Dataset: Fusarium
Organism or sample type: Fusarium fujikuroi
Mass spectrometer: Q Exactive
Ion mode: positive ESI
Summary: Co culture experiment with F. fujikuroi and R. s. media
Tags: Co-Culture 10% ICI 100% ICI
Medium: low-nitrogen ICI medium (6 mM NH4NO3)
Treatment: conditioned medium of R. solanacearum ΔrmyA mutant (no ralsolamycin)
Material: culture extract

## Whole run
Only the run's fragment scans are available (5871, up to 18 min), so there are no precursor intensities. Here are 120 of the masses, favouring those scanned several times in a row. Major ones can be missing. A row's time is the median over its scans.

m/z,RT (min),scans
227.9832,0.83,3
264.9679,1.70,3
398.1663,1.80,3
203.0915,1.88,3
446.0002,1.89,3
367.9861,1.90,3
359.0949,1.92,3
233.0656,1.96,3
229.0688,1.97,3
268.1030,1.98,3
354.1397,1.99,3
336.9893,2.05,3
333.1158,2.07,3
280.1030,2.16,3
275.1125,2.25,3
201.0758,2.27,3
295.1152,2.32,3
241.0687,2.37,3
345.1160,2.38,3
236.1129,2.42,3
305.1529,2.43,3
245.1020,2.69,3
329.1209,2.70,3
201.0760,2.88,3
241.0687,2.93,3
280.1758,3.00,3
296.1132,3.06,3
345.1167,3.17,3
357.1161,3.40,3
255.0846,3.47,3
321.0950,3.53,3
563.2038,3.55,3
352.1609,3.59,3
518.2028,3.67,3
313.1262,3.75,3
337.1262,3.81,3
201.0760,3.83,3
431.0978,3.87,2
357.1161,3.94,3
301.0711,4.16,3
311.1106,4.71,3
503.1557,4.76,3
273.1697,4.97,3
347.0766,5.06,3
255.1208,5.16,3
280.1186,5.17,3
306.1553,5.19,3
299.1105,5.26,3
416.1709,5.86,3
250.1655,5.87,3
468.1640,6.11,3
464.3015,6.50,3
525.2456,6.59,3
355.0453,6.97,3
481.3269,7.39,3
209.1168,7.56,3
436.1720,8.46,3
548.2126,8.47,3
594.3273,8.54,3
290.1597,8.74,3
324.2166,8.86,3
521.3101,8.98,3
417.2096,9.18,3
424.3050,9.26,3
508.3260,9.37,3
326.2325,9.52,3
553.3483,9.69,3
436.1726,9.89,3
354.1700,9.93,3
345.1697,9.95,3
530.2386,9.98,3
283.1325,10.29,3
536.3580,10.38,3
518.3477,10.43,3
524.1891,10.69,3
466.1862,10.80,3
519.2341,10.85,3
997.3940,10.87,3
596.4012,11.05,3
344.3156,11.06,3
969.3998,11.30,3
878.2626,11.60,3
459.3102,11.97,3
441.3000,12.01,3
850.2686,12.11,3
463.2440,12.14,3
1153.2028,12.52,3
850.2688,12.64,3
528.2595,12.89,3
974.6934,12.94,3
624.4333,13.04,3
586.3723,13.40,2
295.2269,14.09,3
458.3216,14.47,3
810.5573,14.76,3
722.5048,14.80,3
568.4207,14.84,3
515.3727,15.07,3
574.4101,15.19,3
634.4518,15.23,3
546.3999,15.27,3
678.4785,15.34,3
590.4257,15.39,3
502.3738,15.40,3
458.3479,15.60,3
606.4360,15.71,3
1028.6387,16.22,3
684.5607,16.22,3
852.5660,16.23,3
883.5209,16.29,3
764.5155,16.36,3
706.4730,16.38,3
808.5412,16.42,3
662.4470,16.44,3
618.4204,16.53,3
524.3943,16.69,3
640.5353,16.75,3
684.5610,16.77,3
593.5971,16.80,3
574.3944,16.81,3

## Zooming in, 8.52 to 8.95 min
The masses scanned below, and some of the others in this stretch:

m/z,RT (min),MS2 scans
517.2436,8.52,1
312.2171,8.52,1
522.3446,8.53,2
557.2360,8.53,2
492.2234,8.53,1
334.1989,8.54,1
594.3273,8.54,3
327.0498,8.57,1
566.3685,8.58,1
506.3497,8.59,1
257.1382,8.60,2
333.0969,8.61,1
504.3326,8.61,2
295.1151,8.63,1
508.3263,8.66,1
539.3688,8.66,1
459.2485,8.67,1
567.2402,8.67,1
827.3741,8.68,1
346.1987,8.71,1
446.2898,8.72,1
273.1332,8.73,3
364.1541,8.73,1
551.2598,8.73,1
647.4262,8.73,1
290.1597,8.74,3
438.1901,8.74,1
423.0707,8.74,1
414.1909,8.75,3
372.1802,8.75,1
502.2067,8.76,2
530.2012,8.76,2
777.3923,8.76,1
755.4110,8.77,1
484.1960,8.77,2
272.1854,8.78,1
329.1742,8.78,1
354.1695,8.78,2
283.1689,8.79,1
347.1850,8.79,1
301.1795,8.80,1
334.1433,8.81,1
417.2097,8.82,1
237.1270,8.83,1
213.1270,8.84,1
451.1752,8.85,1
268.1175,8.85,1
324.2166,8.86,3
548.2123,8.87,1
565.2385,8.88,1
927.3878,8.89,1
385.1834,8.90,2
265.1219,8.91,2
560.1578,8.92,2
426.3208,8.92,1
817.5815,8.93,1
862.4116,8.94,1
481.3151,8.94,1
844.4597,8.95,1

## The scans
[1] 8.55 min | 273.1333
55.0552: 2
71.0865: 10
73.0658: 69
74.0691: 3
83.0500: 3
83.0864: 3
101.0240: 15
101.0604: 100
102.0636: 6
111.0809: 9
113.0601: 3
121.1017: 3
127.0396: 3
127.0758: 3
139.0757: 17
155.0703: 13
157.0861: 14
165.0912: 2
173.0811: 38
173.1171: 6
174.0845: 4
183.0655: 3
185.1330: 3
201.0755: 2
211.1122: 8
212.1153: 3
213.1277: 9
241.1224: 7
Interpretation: Ion formula C13H21O6+; adduct and structure open. This ion alone may not settle the call.
Peaks: 71.0865 = C5H11+ | 73.0658 = C4H9O+ | 101.0240 = C4H5O3+ loss of C9H16O3 | 101.0604 = C5H9O2+ loss of C8H12O4 | 111.0809 = C7H11O+ loss of C6H10O5 | 139.0757 = C8H11O2+ loss of C5H10O4 | 155.0703 = C8H11O3+ loss of C5H10O3 | 157.0861 = C8H13O3+ loss of C5H8O3 | 173.0811 = C8H13O4+ loss of C5H8O2 | 173.1171 = C9H17O3+ loss of C4H4O3

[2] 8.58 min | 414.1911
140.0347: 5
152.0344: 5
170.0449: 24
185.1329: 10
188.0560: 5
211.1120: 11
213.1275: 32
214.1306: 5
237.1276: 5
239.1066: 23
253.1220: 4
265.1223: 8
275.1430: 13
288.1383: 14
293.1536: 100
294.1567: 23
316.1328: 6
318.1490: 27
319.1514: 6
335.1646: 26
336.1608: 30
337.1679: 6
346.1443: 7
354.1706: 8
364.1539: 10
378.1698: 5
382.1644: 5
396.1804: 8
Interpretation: Likely formula C23H27NO6 ([M+H]+, ion C23H28NO6+).
Peaks: 140.0347 = C6H6NO3+ | 152.0344 = C7H6NO3+ | 170.0449 = C7H8NO4+ | 185.1329 = C14H17+ | 188.0560 = C7H10NO5+ | 211.1120 = C15H15O+ | 213.1275 = C15H17O+ | 237.1276 = C17H17O+ loss of C6H11NO5 | 239.1066 = C16H15O2+ loss of C7H13NO4 | 265.1223 = C18H17O2+ loss of C5H11NO4 | 275.1430 = C20H19O+ loss of C3H9NO5 | 288.1383 = C20H18NO+ | 293.1536 = C20H21O2+ loss of C3H7NO4 | 318.1490 = C21H20NO2+ | 335.1646 = C22H23O3+ loss of CH5NO3 | 336.1608 = C21H22NO3+ loss of C2H6O3 | 346.1443 = C22H20NO3+ | 354.1706 = C21H24NO4+ loss of C2H4O2 | 378.1698 = C23H24NO4+ loss of 2 H2O | 396.1804 = C23H26NO5+ loss of H2O

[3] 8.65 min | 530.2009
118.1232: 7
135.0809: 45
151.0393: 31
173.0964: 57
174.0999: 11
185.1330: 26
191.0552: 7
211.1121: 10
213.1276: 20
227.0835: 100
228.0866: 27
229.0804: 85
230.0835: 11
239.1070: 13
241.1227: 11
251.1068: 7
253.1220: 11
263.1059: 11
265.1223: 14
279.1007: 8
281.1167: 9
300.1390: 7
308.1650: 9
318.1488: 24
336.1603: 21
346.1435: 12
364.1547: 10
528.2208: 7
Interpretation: Ion formula probably C27H32NO10+. This ion alone may not settle the call.
Peaks: 118.1232 = C6H16NO+ | 135.0809 = C9H11O+ | 151.0393 = C8H7O3+ | 173.0964 = C12H13O+ | 185.1330 = C14H17+ | 191.0552 = C7H11O6+ | 211.1121 = C15H15O+ | 213.1276 = C15H17O+ | 239.1070 = C16H15O2+ | 241.1227 = C16H17O2+ | 251.1068 = C17H15O2+ | 265.1223 = C18H17O2+ | 300.1390 = C21H18NO+ | 308.1650 = C20H22NO2+ | 318.1488 = C21H20NO2+ | 336.1603 = C21H22NO3+ loss of C6H10O7 | 346.1435 = C22H20NO3+ loss of C5H12O7 | 364.1547 = C22H22NO4+ loss of C5H10O6

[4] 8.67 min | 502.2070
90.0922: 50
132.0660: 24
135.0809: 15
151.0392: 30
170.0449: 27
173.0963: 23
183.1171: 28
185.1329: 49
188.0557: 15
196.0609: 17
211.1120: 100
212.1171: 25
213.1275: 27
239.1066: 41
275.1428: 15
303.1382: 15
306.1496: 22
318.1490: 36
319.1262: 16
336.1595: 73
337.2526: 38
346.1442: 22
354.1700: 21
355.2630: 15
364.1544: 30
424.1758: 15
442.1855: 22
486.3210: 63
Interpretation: Likely formula C26H31NO9 ([M+H]+, ion C26H32NO9+).
Peaks: 90.0922 = C4H12NO+ | 132.0660 = C5H10NO3+ | 135.0809 = C9H11O+ | 151.0392 = C8H7O3+ | 170.0449 = C7H8NO4+ | 173.0963 = C12H13O+ | 183.1171 = C14H15+ | 185.1329 = C14H17+ | 188.0557 = C7H10NO5+ | 196.0609 = C9H10NO4+ | 211.1120 = C15H15O+ | 213.1275 = C15H17O+ | 239.1066 = C16H15O2+ | 303.1382 = C21H19O2+ loss of C5H13NO7 | 306.1496 = C20H20NO2+ loss of C6H12O7 | 318.1490 = C21H20NO2+ loss of C5H12O7 | 319.1262 = C13H21NO8+• | 336.1595 = C21H22NO3+ loss of C5H10O6 | 354.1700 = C21H24NO4+ loss of C5H8O5 | 364.1544 = C22H22NO4+ loss of C4H10O5 | 424.1758 = C24H26NO6+ loss of C2H6O3

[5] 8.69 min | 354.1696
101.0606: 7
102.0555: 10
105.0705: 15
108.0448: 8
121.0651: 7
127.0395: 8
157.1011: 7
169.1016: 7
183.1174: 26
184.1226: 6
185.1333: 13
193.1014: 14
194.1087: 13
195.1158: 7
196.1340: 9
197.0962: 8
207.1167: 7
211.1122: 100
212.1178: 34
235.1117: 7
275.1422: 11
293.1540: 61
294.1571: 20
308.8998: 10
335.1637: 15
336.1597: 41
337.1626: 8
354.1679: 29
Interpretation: Ion formula C21H24NO4+; adduct and structure open.
Peaks: 101.0606 = C5H9O2+ | 102.0555 = C4H8NO2+ | 105.0705 = C8H9+ | 108.0448 = C6H6NO+ | 121.0651 = C8H9O+ | 127.0395 = C6H7O3+ | 157.1011 = C12H13+ loss of C9H11NO4 | 169.1016 = C13H13+ loss of C8H11NO4 | 183.1174 = C14H15+ loss of C7H9NO4 | 185.1333 = C14H17+ loss of C7H7NO4 | 193.1014 = C15H13+ loss of C6H11NO4 | 196.1340 = C11H18NO2+ loss of C10H6O2 | 197.0962 = C14H13O+ loss of C7H11NO3 | 207.1167 = C16H15+ loss of C5H9NO4 | 211.1122 = C15H15O+ loss of C6H9NO3 | 235.1117 = C17H15O+ loss of C4H9NO3 | 293.1540 = C20H21O2+ loss of CH3NO2 | 336.1597 = C21H22NO3+ loss of H2O | 354.1679 = C21H24NO4+ precursor

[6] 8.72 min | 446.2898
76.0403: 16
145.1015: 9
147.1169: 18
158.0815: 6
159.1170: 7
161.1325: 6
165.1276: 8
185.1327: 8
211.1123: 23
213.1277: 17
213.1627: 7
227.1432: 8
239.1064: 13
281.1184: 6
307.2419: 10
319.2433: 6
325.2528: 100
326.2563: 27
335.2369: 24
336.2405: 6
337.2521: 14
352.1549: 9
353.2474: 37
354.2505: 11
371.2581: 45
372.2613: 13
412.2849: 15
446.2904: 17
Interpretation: Ion formula probably C26H40NO5+.
Peaks: 76.0403 = C2H6NO2+ | 145.1015 = C11H13+ | 147.1169 = C11H15+ | 158.0815 = C7H12NO3+ | 159.1170 = C12H15+ | 161.1325 = C12H17+ | 165.1276 = C11H17O+ | 185.1327 = C14H17+ | 211.1123 = C15H15O+ | 213.1277 = C15H17O+ | 227.1432 = C16H19O+ | 307.2419 = C23H31+ loss of C3H9NO5 | 319.2433 = C24H31+ | 325.2528 = C23H33O+ loss of C3H7NO4 | 335.2369 = C24H31O+ | 353.2474 = C24H33O2+ loss of C2H7NO3 | 371.2581 = C24H35O3+ loss of C2H5NO2 | 446.2904 = C26H40NO5+ precursor

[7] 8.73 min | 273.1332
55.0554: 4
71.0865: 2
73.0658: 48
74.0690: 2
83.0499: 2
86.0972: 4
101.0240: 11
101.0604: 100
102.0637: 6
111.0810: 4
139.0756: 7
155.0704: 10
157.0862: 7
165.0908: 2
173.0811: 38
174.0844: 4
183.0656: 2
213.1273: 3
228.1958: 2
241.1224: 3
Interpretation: Ion formula C13H21O6+; adduct and structure open. This ion alone may not settle the call.
Peaks: 73.0658 = C4H9O+ | 101.0240 = C4H5O3+ loss of C9H16O3 | 101.0604 = C5H9O2+ loss of C8H12O4 | 111.0810 = C7H11O+ loss of C6H10O5 | 139.0756 = C8H11O2+ loss of C5H10O4 | 155.0704 = C8H11O3+ loss of C5H10O3 | 157.0862 = C8H13O3+ loss of C5H8O3 | 173.0811 = C8H13O4+ loss of C5H8O2

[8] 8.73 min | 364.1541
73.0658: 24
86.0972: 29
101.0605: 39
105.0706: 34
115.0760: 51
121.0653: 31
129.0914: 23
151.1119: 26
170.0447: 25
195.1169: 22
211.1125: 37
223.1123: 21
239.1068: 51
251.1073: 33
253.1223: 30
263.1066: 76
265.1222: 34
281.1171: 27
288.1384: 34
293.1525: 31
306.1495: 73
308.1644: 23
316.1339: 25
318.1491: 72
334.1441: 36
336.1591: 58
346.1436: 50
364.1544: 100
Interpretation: Ion formula C22H22NO4+; adduct and structure open.
Peaks: 73.0658 = C4H9O+ | 86.0972 = C5H12N+ | 101.0605 = C5H9O2+ | 105.0706 = C8H9+ | 115.0760 = C6H11O2+ | 121.0653 = C8H9O+ | 129.0914 = C7H13O2+ | 151.1119 = C10H15O+ | 170.0447 = C7H8NO4+ loss of C15H14 | 195.1169 = C15H15+ loss of C7H7NO4 | 211.1125 = C15H15O+ loss of C7H7NO3 | 223.1123 = C16H15O+ loss of C6H7NO3 | 239.1068 = C16H15O2+ loss of C6H7NO2 | 251.1073 = C17H15O2+ loss of C5H7NO2 | 253.1223 = C17H17O2+ loss of C5H5NO2 | 263.1066 = C18H15O2+ loss of C4H7NO2 | 265.1222 = C18H17O2+ loss of C4H5NO2 | 281.1171 = C18H17O3+ loss of C4H5NO | 288.1384 = C20H18NO+ loss of C2H4O3 | 306.1495 = C20H20NO2+ loss of C2H2O2 | 308.1644 = C20H22NO2+ loss of C2O2 | 316.1339 = C21H18NO2+ loss of CH4O2 | 318.1491 = C21H20NO2+ loss of CH2O2 | 334.1441 = C21H20NO3+ loss of CH2O | 336.1591 = C21H22NO3+ loss of CO | 346.1436 = C22H20NO3+ loss of H2O | 364.1544 = C22H22NO4+ precursor

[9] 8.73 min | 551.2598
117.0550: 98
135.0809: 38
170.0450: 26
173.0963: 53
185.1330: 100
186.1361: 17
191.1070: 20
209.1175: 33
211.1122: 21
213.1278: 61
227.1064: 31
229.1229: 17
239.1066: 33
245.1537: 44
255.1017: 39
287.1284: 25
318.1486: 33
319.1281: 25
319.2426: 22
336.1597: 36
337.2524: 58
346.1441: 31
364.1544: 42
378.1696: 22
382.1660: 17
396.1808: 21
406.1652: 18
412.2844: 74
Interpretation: Fragments with one fitting formula: 135.0809 C9H11O+, 117.0550 C5H9O3+. No formula scored well. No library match.

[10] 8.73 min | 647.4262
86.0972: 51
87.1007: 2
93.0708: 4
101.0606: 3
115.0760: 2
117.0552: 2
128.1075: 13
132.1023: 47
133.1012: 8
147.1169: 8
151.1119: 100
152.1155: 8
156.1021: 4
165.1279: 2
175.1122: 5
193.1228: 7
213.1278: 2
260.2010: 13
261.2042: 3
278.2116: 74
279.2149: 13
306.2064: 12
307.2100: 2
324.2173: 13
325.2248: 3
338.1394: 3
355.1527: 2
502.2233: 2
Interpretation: Ion formula C36H59N2O8+; adduct and structure open. Class: Carboxylic acids and derivatives.
Peaks: 86.0972 = C5H12N+ | 128.1075 = C7H14NO+ | 132.1023 = C6H14NO2+ | 133.1012 = C10H13+ | 147.1169 = C11H15+ | 151.1119 = C10H15O+ | 156.1021 = C8H14NO2+ | 175.1122 = C12H15O+ | 193.1228 = C12H17O2+ | 260.2010 = C17H26NO+ | 278.2116 = C17H28NO2+ | 306.2064 = C18H28NO3+ | 324.2173 = C18H30NO4+

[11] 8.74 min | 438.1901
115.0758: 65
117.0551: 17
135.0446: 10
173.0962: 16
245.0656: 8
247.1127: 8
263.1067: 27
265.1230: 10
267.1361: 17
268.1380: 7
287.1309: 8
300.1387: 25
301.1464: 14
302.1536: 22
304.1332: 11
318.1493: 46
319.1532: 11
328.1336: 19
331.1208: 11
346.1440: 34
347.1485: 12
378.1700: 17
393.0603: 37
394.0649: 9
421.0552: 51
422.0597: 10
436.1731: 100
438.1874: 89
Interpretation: Neutral losses: C2H4O2 to 378.1700. Fragments with one fitting formula: 117.0551 C5H9O3+, 115.0758 C6H11O2+. No formula scored well. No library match.

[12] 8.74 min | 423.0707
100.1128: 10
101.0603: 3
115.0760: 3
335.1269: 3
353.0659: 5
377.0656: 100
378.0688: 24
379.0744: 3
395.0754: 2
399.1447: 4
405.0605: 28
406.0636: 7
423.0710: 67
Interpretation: Likely formula C22H14O9 ([M+H]+, ion C22H15O9+).
Chance of each structure for C22H14O9 [M+H]+: Aurintricarboxylic acid, O=C(O)C1=CC(=C(c2ccc(O)c(C(=O)O)c2)c2ccc(O)c(C(=O)O)c2)C=CC1=O, p=20% | something else, p=80%
Peaks: 353.0659 = C19H13O7+ loss of C3H2O2 | 377.0656 = C21H13O7+ loss of CH2O2 | 405.0605 = C22H13O8+ loss of H2O | 423.0710 = C22H15O9+ precursor

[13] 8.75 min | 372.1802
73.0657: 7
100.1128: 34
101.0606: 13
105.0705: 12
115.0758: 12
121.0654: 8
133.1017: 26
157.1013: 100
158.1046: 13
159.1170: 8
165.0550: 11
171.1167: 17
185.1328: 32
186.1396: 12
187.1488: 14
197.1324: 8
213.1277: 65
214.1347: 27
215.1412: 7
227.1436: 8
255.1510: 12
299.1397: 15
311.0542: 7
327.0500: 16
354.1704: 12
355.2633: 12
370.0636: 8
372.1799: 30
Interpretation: Likely formula C21H25NO5 ([M+H]+, ion C21H26NO5+).
Peaks: 73.0657 = C4H9O+ | 100.1128 = C6H14N+ | 101.0606 = C5H9O2+ | 105.0705 = C8H9+ | 115.0758 = C6H11O2+ | 121.0654 = C8H9O+ | 133.1017 = C10H13+ | 157.1013 = C12H13+ | 159.1170 = C12H15+ | 165.0550 = C9H9O3+ | 171.1167 = C13H15+ | 185.1328 = C14H17+ loss of C7H9NO5 | 187.1488 = C14H19+ loss of C7H7NO5 | 197.1324 = C15H17+ loss of C6H9NO5 | 213.1277 = C15H17O+ loss of C6H9NO4 | 227.1436 = C16H19O+ loss of C5H7NO4 | 354.1704 = C21H24NO4+ loss of H2O | 372.1799 = C21H26NO5+ precursor

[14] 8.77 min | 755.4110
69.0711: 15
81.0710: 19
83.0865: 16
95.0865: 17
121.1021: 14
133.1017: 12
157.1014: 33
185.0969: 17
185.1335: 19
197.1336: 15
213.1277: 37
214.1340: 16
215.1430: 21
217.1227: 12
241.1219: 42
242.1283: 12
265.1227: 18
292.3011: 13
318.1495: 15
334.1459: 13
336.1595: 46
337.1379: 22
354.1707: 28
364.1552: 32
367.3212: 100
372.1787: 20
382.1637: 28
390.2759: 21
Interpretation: Fragments with one fitting formula: 157.1014 C12H13+, 133.1017 C10H13+, 121.1021 C9H13+, 95.0865 C7H11+, 83.0865 C6H11+. No formula scored well. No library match.

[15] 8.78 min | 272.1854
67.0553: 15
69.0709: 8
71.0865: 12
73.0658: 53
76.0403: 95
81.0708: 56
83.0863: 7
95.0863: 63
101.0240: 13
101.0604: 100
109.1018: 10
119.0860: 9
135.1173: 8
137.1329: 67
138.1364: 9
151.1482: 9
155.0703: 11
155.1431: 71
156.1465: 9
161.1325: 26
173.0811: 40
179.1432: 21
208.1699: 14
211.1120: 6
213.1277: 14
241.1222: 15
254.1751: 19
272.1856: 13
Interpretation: A weak lead: FA 12:1;O amide of glycine, C14H25NO4, [M+H]+.
Peaks: 67.0553 = C5H7+ | 69.0709 = C5H9+ | 71.0865 = C5H11+ | 73.0658 = C4H9O+ loss of C10H17NO3 | 76.0403 = C2H6NO2+ loss of C12H20O2 | 81.0708 = C6H9+ loss of C8H17NO4 | 83.0863 = C6H11+ loss of C8H15NO4 | 95.0863 = C7H11+ loss of C7H15NO4 | 101.0240 = C4H5O3+ loss of C10H21NO | 101.0604 = C5H9O2+ loss of C9H17NO2 | 109.1018 = C8H13+ loss of C6H13NO4 | 119.0860 = C9H11+ | 135.1173 = C10H15+ loss of C4H11NO4 | 137.1329 = C10H17+ loss of C4H9NO4 | 151.1482 = C11H19+ loss of C3H7NO4 | 155.0703 = C8H11O3+ loss of C6H15NO | 155.1431 = C10H19O+ loss of C4H7NO3 | 161.1325 = C12H17+ | 173.0811 = C8H13O4+ loss of C6H13N | 179.1432 = C12H19O+ loss of C2H7NO3 | 208.1699 = C13H22NO+ loss of CH2O2 + H2O | 254.1751 = C14H24NO3+ loss of H2O | 272.1856 = C14H26NO4+ precursor

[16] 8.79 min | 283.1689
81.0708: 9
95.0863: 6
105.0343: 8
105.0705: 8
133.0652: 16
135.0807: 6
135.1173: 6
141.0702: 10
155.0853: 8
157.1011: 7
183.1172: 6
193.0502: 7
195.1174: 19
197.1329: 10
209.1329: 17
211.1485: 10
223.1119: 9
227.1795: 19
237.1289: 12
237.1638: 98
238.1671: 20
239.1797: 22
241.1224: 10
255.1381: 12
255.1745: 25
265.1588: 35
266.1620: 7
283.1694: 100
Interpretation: Ion formula C19H23O2+; adduct and structure open.
Peaks: 81.0708 = C6H9+ | 95.0863 = C7H11+ loss of C12H12O2 | 105.0343 = C7H5O+ loss of C12H18O | 105.0705 = C8H9+ loss of C11H14O2 | 133.0652 = C9H9O+ loss of C10H14O | 135.0807 = C9H11O+ loss of C10H12O | 135.1173 = C10H15+ loss of C9H8O2 | 141.0702 = C11H9+ loss of C8H14O2 | 155.0853 = C12H11+ loss of C7H12O2 | 157.1011 = C12H13+ loss of C7H10O2 | 183.1172 = C14H15+ loss of C5H8O2 | 195.1174 = C15H15+ loss of C4H8O2 | 197.1329 = C15H17+ loss of C4H6O2 | 209.1329 = C16H17+ loss of C3H6O2 | 211.1485 = C16H19+ loss of C3H4O2 | 223.1119 = C16H15O+ loss of C3H8O | 227.1795 = C17H23+ loss of C2O2 | 237.1289 = C17H17O+ loss of C2H6O | 237.1638 = C18H21+ loss of CH2O2 | 239.1797 = C18H23+ loss of CO2 | 241.1224 = C16H17O2+ loss of C3H6 | 255.1381 = C17H19O2+ loss of C2H4 | 255.1745 = C18H23O+ loss of CO | 265.1588 = C19H21O+ loss of H2O | 283.1694 = C19H23O2+ precursor

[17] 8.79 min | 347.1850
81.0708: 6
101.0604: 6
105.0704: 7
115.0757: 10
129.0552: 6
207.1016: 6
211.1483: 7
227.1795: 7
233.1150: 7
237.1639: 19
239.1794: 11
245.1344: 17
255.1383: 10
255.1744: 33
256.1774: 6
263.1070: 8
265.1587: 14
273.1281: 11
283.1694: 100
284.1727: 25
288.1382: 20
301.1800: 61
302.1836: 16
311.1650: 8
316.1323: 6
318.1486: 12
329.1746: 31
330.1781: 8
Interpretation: Ion formula C20H27O5+; adduct and structure open.
Peaks: 81.0708 = C6H9+ | 101.0604 = C5H9O2+ | 105.0704 = C8H9+ | 115.0757 = C6H11O2+ | 129.0552 = C6H9O3+ | 207.1016 = C12H15O3+ loss of C8H12O2 | 211.1483 = C16H19+ loss of C4H8O5 | 227.1795 = C17H23+ loss of C3H4O5 | 237.1639 = C18H21+ loss of C2H6O5 | 239.1794 = C18H23+ loss of C2H4O5 | 245.1344 = C19H17+ | 255.1383 = C17H19O2+ loss of C3H8O3 | 255.1744 = C18H23O+ loss of C2H4O4 | 263.1070 = C18H15O2+ | 265.1587 = C19H21O+ | 283.1694 = C19H23O2+ loss of CH2O2 + H2O | 301.1800 = C19H25O3+ loss of CH2O2 | 311.1650 = C20H23O3+ loss of 2 H2O | 318.1486 = C18H22O5+• | 329.1746 = C20H25O4+ loss of H2O

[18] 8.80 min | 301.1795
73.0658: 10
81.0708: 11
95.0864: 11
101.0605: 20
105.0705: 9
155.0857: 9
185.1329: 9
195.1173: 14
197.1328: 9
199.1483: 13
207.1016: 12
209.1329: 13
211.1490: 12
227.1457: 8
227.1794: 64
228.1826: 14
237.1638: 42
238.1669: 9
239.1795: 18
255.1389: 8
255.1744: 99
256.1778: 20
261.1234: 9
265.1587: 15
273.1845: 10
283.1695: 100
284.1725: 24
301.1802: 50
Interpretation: Ion formula C19H25O3+; adduct and structure open.
Peaks: 73.0658 = C4H9O+ | 81.0708 = C6H9+ | 95.0864 = C7H11+ | 101.0605 = C5H9O2+ | 105.0705 = C8H9+ loss of C11H16O3 | 155.0857 = C12H11+ loss of C7H14O3 | 185.1329 = C14H17+ loss of C5H8O3 | 195.1173 = C15H15+ loss of C4H10O3 | 197.1328 = C15H17+ loss of C4H8O3 | 199.1483 = C15H19+ loss of C4H6O3 | 207.1016 = C12H15O3+ loss of C7H10 | 209.1329 = C16H17+ loss of C3H8O3 | 211.1490 = C16H19+ loss of C3H6O3 | 227.1794 = C17H23+ loss of C2H2O3 | 237.1638 = C18H21+ loss of CH2O2 + H2O | 239.1795 = C18H23+ loss of CH2O3 | 255.1389 = C17H19O2+ loss of C2H6O | 255.1744 = C18H23O+ loss of CH2O2 | 265.1587 = C19H21O+ loss of 2 H2O | 283.1695 = C19H23O2+ loss of H2O | 301.1802 = C19H25O3+ precursor

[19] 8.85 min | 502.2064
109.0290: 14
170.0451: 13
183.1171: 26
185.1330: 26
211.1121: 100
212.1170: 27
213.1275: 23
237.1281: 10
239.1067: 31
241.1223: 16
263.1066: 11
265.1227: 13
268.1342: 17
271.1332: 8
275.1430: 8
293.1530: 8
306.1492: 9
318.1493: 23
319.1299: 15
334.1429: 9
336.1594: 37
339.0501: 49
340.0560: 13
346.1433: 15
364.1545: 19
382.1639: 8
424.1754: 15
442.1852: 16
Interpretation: Likely formula C26H31NO9 ([M+H]+, ion C26H32NO9+).
Peaks: 109.0290 = C6H5O2+ | 170.0451 = C7H8NO4+ | 183.1171 = C14H15+ | 185.1330 = C14H17+ | 211.1121 = C15H15O+ | 213.1275 = C15H17O+ | 237.1281 = C17H17O+ | 239.1067 = C16H15O2+ | 241.1223 = C16H17O2+ | 263.1066 = C18H15O2+ | 265.1227 = C18H17O2+ | 268.1342 = C17H18NO2+ | 271.1332 = C17H19O3+ | 275.1430 = C20H19O+ | 306.1492 = C20H20NO2+ loss of C6H12O7 | 318.1493 = C21H20NO2+ loss of C5H12O7 | 336.1594 = C21H22NO3+ loss of C5H10O6 | 346.1433 = C19H22O6+• | 364.1545 = C22H22NO4+ loss of C4H10O5 | 424.1754 = C24H26NO6+ loss of C2H6O3

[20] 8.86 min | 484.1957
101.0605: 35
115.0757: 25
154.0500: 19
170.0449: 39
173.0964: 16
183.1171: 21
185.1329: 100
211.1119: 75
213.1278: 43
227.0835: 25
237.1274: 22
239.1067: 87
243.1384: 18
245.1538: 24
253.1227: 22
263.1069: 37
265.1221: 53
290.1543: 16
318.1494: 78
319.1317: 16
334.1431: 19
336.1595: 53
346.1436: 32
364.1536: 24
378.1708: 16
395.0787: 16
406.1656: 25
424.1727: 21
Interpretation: Likely formula C26H29NO8 ([M+H]+, ion C26H30NO8+).
Peaks: 101.0605 = C5H9O2+ | 115.0757 = C6H11O2+ | 154.0500 = C7H8NO3+ | 170.0449 = C7H8NO4+ | 173.0964 = C12H13O+ | 183.1171 = C14H15+ | 185.1329 = C14H17+ | 211.1119 = C15H15O+ | 213.1278 = C15H17O+ | 237.1274 = C17H17O+ | 239.1067 = C16H15O2+ | 243.1384 = C16H19O2+ | 245.1538 = C16H21O2+ | 253.1227 = C17H17O2+ | 263.1069 = C18H15O2+ | 265.1221 = C18H17O2+ | 290.1543 = C20H20NO+ loss of C6H10O7 | 318.1494 = C21H20NO2+ loss of C5H10O6 | 334.1431 = C18H22O6+• | 336.1595 = C21H22NO3+ loss of C5H8O5 | 346.1436 = C22H20NO3+ loss of C4H10O5 | 364.1536 = C19H24O7+• | 378.1708 = C23H24NO4+ loss of C3H6O4 | 406.1656 = C24H24NO5+ loss of C2H6O3

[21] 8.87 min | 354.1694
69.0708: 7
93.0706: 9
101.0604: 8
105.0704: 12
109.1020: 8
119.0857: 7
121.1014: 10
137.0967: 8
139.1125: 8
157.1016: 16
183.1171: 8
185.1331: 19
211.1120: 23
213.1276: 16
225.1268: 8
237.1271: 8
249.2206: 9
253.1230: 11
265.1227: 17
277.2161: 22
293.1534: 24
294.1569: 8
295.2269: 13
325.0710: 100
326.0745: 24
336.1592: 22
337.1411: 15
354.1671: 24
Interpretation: Ion formula probably C21H24NO4+.

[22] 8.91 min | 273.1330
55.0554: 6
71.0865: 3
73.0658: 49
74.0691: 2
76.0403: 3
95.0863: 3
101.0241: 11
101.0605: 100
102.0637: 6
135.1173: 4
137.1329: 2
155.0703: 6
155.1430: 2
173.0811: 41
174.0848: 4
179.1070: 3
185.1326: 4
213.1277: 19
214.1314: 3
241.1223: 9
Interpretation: Ion formula C13H21O6+; adduct and structure open. This ion alone may not settle the call.
Peaks: 55.0554 = C4H7+ | 73.0658 = C4H9O+ | 101.0241 = C4H5O3+ loss of C9H16O3 | 101.0605 = C5H9O2+ loss of C8H12O4 | 135.1173 = C10H15+ loss of C3H6O6 | 155.0703 = C8H11O3+ loss of C5H10O3 | 173.0811 = C8H13O4+ loss of C5H8O2

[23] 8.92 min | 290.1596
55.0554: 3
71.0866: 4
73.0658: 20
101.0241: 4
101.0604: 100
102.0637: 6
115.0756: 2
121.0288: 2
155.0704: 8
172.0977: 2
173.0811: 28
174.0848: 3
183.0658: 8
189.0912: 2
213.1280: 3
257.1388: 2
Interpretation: Likely formula C13H20O6 ([M+NH4]+, ion C13H24NO6+).
Peaks: 73.0658 = C4H9O+ | 101.0604 = C5H9O2+ loss of C8H15NO4 | 155.0704 = C8H11O3+ loss of C5H13NO3 | 173.0811 = C8H13O4+ loss of C5H11NO2

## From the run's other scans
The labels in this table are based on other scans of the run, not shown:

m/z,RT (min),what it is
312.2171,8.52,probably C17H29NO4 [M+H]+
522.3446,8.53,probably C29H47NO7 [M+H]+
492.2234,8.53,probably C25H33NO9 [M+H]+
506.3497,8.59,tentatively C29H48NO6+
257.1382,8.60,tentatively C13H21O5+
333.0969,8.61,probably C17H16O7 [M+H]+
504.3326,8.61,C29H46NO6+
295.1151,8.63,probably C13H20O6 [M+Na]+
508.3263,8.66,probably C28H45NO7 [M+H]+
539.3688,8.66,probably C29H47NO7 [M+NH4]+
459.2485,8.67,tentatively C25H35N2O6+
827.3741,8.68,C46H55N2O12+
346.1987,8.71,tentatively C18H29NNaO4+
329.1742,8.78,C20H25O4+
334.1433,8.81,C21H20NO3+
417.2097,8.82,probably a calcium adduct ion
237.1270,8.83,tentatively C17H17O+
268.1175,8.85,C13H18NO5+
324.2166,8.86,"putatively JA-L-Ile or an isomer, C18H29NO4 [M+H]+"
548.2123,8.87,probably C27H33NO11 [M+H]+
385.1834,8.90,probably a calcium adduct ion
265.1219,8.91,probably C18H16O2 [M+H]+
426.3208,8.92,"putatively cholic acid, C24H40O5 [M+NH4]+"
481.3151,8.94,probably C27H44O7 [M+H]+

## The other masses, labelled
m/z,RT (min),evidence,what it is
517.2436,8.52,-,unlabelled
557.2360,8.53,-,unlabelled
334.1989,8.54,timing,probably [M+Na]+ of the molecule that gives 312.2171 (C17H29NO4)
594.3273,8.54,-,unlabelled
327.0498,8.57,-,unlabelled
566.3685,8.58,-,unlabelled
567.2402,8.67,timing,probably [2M+Na]+ of the molecule that gives 290.1597 (C13H20O6)
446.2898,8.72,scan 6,tentatively C26H40NO5+
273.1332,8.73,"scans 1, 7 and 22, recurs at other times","probably C13H21O6+ (perhaps background, or a peak's tail)"
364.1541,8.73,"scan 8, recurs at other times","C22H22NO4+ (perhaps background, or a peak's tail)"
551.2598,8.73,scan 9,unlabelled
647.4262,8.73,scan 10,C36H59N2O8+
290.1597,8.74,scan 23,probably C13H20O6 [M+NH4]+
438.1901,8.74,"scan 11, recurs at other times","unlabelled (perhaps background, or a peak's tail)"
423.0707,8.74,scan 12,probably C22H14O9 [M+H]+
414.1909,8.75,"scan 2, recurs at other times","probably C23H27NO6 [M+H]+ (perhaps background, or a peak's tail)"
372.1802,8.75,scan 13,probably C21H25NO5 [M+H]+
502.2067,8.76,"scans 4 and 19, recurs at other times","probably C26H31NO9 [M+H]+ (perhaps background, or a peak's tail)"
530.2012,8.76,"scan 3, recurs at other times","tentatively C27H32NO10+ (perhaps background, or a peak's tail)"
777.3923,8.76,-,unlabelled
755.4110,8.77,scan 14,unlabelled
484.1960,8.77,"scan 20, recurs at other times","probably C26H29NO8 [M+H]+ (perhaps background, or a peak's tail)"
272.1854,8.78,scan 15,"tentatively FA 12:1;O amide of glycine, C14H25NO4 [M+H]+"
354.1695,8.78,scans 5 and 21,C21H24NO4+
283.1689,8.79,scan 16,C19H23O2+
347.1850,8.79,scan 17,C20H27O5+
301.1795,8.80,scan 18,C19H25O3+
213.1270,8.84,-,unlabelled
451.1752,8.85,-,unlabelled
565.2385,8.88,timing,probably [M+NH4]+ of the molecule that gives 548.2123 (C27H33NO11)
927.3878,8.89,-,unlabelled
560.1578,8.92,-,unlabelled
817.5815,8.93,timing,probably [2M+H]+ of the molecule that gives 426.3208 (putatively cholic acid)
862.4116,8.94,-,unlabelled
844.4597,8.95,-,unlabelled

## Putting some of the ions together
- At 8.52 min, 2 masses probably come from one molecule, C17H29NO4: 312.2171 [M+H]+ and 334.1989 [M+Na]+.
- At 8.74 min, 2 masses probably come from one molecule, C13H20O6: 290.1597 [M+NH4]+ and 567.2402 [2M+Na]+.
- At 8.87 min, 2 masses probably come from one molecule, C27H33NO11: 548.2123 [M+H]+ and 565.2385 [M+NH4]+.
- At 8.92 min, 2 masses probably come from one molecule, putatively cholic acid (C24H40O5): 426.3208 [M+NH4]+ and 817.5815 [2M+H]+.